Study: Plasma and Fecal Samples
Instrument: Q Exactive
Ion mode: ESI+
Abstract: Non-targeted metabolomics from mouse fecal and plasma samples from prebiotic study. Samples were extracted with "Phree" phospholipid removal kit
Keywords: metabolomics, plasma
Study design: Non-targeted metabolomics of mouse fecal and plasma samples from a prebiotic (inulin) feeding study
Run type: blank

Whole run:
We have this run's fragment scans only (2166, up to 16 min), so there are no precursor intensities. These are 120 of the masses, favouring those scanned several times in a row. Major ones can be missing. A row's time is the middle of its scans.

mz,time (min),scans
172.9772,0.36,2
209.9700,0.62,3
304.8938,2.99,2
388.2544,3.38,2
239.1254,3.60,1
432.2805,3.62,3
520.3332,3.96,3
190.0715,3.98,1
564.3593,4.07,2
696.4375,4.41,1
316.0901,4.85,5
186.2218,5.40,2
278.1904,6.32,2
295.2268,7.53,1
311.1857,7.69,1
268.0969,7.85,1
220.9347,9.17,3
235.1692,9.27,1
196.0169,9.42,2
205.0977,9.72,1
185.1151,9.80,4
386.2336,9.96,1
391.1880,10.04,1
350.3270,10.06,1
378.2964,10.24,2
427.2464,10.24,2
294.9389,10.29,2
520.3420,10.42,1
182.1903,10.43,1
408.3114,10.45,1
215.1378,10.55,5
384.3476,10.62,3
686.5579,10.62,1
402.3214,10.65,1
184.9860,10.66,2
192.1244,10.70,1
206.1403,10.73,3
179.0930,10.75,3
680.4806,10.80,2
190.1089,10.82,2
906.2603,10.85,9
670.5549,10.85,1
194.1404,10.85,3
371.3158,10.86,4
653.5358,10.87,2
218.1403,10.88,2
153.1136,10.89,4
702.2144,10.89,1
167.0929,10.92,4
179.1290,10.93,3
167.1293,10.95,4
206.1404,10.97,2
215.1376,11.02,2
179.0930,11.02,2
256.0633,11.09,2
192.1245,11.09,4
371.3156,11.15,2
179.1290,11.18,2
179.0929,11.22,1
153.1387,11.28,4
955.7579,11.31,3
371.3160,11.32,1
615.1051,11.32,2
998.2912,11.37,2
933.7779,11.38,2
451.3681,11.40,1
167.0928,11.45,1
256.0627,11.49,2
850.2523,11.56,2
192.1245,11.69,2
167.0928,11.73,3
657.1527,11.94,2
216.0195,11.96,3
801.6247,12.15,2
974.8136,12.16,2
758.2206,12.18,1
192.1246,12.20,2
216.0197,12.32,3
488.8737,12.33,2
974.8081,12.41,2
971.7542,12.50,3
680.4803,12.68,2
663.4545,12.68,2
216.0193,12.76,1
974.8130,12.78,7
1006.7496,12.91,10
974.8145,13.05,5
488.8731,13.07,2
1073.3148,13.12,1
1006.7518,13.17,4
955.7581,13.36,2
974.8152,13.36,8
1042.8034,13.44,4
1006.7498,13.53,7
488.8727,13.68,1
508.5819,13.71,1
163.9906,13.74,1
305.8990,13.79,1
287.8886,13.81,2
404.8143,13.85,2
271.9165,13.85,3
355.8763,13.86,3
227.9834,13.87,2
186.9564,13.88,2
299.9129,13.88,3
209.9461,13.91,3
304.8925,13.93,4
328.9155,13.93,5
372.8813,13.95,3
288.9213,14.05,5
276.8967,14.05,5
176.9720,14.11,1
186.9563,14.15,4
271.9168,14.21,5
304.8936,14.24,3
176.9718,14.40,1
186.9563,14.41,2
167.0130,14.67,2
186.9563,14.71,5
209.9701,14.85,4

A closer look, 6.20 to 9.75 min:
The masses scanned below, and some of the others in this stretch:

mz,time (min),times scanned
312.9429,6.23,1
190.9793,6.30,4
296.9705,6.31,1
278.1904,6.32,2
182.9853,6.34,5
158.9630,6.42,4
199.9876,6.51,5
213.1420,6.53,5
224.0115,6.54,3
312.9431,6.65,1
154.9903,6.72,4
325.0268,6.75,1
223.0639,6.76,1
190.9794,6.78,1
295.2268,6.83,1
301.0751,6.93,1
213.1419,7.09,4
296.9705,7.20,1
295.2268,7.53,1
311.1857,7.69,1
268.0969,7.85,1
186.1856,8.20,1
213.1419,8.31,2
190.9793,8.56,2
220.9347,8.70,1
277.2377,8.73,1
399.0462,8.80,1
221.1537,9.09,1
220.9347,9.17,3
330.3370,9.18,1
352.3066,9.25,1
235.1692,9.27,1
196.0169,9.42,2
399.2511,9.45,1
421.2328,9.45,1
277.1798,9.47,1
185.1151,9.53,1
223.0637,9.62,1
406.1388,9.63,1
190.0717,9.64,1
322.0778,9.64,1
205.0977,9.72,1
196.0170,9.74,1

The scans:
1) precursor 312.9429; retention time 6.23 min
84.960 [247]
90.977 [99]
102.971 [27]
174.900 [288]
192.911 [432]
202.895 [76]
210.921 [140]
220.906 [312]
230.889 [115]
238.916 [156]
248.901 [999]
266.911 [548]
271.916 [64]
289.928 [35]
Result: Likely inorganic or metal-containing ion.

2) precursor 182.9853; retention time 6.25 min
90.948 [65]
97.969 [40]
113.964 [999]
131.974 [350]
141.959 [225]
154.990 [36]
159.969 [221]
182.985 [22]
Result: Likely inorganic or metal-containing ion.

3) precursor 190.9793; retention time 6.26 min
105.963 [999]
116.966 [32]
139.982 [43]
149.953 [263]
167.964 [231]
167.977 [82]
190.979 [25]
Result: Likely inorganic or metal-containing ion.

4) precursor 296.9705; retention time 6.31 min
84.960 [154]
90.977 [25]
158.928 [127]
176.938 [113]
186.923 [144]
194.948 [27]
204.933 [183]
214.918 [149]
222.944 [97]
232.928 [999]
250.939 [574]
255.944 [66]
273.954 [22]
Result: Likely inorganic or metal-containing ion.

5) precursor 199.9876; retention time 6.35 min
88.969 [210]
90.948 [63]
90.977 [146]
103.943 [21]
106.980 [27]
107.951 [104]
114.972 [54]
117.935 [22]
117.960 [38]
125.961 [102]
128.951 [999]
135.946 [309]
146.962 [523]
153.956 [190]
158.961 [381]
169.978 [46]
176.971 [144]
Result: Likely inorganic or metal-containing ion.

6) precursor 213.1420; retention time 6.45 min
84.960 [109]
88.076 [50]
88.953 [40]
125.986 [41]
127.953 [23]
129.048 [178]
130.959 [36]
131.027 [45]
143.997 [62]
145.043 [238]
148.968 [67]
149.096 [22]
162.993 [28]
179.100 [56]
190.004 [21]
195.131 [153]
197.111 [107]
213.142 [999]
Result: Losses from the precursor: H2O to 195.131.

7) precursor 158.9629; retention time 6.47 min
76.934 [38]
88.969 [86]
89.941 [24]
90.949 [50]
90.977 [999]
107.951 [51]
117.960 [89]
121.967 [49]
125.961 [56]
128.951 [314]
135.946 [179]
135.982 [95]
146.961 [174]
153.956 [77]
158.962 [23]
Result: Likely salt cluster ion.

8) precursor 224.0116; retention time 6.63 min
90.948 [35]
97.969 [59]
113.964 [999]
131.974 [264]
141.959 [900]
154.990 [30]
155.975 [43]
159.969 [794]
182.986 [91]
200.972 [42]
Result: Likely inorganic or metal-containing ion.

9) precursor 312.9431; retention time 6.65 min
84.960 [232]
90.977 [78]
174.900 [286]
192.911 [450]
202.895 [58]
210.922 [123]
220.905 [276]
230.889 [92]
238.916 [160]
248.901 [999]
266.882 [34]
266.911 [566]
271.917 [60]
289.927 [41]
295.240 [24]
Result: Likely inorganic or metal-containing ion.

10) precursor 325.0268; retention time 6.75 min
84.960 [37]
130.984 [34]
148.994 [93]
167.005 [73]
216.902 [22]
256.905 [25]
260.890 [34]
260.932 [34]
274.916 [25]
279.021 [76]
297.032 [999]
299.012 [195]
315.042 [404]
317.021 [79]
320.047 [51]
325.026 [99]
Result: Likely calcium adduct ion: CaC9H17O8S+.

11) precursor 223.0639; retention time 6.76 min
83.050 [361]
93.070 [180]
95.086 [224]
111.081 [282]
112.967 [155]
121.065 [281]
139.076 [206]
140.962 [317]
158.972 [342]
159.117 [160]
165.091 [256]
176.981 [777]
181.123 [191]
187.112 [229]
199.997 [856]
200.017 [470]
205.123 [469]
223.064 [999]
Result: Unknown.

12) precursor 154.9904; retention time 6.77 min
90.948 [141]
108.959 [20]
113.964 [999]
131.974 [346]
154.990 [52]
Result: Likely inorganic or metal-containing ion.

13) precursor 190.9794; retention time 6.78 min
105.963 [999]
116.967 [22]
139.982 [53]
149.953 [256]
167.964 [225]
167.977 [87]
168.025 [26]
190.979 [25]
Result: Likely inorganic or metal-containing ion.

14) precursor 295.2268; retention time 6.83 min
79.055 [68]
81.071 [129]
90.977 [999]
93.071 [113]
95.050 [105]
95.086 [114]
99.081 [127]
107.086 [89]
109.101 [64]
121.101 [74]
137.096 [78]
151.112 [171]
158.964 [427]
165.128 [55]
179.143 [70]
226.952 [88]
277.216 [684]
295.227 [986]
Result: Ion formula C18H31O3+; adduct and structure open.
Assigned peaks: 79.055 C6H7+; 81.071 C6H9+; 93.071 C7H9+; 95.050 C6H7O+; 95.086 C7H11+; 99.081 C6H11O+; 107.086 C8H11+; 109.101 C8H13+; 121.101 C9H13+; 137.096 C9H13O+; 151.112 C10H15O+; 165.128 C11H17O+; 179.143 C12H19O+; 277.216 C18H29O2+ (H2O lost); 295.227 precursor

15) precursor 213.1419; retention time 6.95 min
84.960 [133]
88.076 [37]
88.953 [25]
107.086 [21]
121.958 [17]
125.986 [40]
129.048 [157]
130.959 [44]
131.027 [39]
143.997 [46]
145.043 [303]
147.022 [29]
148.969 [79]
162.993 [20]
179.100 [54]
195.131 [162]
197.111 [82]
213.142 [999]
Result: Losses from the precursor: H2O to 195.131.

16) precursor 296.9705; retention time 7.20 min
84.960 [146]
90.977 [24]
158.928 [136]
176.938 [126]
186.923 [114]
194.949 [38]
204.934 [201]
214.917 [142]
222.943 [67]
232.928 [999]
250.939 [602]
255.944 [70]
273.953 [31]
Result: Likely inorganic or metal-containing ion.

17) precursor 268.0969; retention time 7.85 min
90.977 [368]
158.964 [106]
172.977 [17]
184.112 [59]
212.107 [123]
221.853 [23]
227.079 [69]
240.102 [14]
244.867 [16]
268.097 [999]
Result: Ion formula probably C16H14NO3+.

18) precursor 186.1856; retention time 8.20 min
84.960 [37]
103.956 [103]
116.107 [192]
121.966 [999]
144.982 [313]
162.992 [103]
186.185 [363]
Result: Likely formula C11H23NO ([M+H]+, ion C11H24NO+). Some main peaks are unassigned, so the spectrum may be mixed.

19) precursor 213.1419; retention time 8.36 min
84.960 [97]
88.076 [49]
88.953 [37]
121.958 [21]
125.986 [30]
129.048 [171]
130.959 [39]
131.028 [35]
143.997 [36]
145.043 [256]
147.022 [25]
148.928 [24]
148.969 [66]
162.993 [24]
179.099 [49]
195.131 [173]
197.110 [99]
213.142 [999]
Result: Losses from the precursor: H2O to 195.131.

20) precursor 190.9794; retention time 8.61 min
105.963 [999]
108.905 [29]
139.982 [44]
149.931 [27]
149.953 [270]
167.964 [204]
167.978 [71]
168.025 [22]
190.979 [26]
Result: Likely inorganic or metal-containing ion.

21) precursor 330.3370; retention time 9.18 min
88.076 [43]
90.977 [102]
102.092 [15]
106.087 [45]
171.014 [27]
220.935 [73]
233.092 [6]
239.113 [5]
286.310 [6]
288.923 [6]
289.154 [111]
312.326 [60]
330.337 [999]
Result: Ion formula C20H44NO2+; adduct and structure open.

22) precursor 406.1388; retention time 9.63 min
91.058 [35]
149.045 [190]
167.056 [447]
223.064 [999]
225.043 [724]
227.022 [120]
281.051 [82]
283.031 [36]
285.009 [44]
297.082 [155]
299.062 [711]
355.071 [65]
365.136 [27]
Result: Likely siloxane background ion.

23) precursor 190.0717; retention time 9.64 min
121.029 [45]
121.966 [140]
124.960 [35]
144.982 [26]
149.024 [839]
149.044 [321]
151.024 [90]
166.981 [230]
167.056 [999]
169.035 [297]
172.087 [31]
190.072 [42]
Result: Likely siloxane background ion.

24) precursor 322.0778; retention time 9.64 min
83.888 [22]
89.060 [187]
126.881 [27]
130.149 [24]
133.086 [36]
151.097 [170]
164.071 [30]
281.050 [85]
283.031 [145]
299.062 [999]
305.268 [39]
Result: Likely siloxane background ion.

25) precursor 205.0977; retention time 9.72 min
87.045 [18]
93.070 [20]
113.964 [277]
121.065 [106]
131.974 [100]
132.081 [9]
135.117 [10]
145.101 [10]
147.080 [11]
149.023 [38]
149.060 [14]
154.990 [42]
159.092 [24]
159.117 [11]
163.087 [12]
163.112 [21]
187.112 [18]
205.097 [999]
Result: Ion formula probably C11H13N2O2+. The call may need more than this one scan.

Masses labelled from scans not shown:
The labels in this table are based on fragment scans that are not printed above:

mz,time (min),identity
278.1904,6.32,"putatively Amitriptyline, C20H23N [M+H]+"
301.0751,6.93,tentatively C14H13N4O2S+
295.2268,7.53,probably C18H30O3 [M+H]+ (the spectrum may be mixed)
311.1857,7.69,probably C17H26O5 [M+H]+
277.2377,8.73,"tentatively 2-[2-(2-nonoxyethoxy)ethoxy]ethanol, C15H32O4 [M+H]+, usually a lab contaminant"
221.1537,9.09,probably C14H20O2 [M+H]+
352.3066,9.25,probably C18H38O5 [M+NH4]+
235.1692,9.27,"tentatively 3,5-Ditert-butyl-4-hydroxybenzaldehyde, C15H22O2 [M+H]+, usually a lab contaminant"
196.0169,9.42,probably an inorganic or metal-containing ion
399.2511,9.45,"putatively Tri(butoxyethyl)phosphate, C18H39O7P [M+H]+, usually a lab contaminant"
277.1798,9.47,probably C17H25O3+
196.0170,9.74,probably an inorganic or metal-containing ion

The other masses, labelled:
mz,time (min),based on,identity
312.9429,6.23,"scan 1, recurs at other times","probably an inorganic or metal-containing ion (perhaps background, or a peak's tail)"
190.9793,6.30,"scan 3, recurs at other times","probably an inorganic or metal-containing ion (perhaps background, or a peak's tail)"
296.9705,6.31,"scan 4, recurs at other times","probably an inorganic or metal-containing ion (perhaps background, or a peak's tail)"
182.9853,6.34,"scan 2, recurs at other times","probably an inorganic or metal-containing ion (perhaps background, or a peak's tail)"
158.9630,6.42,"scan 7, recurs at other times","probably a salt cluster ion (perhaps background, or a peak's tail)"
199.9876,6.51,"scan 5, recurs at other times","probably an inorganic or metal-containing ion (perhaps background, or a peak's tail)"
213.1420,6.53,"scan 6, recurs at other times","unknown (perhaps background, or a peak's tail)"
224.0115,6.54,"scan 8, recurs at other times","probably an inorganic or metal-containing ion (perhaps background, or a peak's tail)"
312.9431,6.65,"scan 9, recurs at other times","probably an inorganic or metal-containing ion (perhaps background, or a peak's tail)"
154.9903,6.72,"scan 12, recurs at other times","probably an inorganic or metal-containing ion (perhaps background, or a peak's tail)"
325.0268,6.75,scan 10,probably a calcium adduct ion
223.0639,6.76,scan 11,unknown
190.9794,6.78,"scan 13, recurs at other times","probably an inorganic or metal-containing ion (perhaps background, or a peak's tail)"
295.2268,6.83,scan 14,C18H31O3+
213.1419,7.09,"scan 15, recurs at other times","unknown (perhaps background, or a peak's tail)"
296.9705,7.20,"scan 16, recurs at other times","probably an inorganic or metal-containing ion (perhaps background, or a peak's tail)"
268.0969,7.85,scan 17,tentatively C16H14NO3+
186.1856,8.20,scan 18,probably C11H23NO [M+H]+ (the spectrum may be mixed)
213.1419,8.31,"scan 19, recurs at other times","unknown (perhaps background, or a peak's tail)"
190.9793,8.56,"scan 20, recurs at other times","probably an inorganic or metal-containing ion (perhaps background, or a peak's tail)"
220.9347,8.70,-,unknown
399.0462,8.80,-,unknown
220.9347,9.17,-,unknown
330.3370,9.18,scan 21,probably C20H44NO2+
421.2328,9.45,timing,"probably [M+Na]+ of the molecule that gives 399.2511 (putatively Tri(butoxyethyl)phosphate), usually a lab contaminant"
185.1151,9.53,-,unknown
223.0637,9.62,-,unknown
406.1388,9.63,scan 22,probably a siloxane background ion
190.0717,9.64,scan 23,probably a siloxane background ion
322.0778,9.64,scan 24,probably a siloxane background ion
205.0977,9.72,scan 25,tentatively C11H13N2O2+

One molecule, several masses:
- At 9.45 min, 2 masses probably come from one molecule, putatively Tri(butoxyethyl)phosphate (C18H39O7P), usually a lab contaminant: 399.2511 [M+H]+ and 421.2328 [M+Na]+.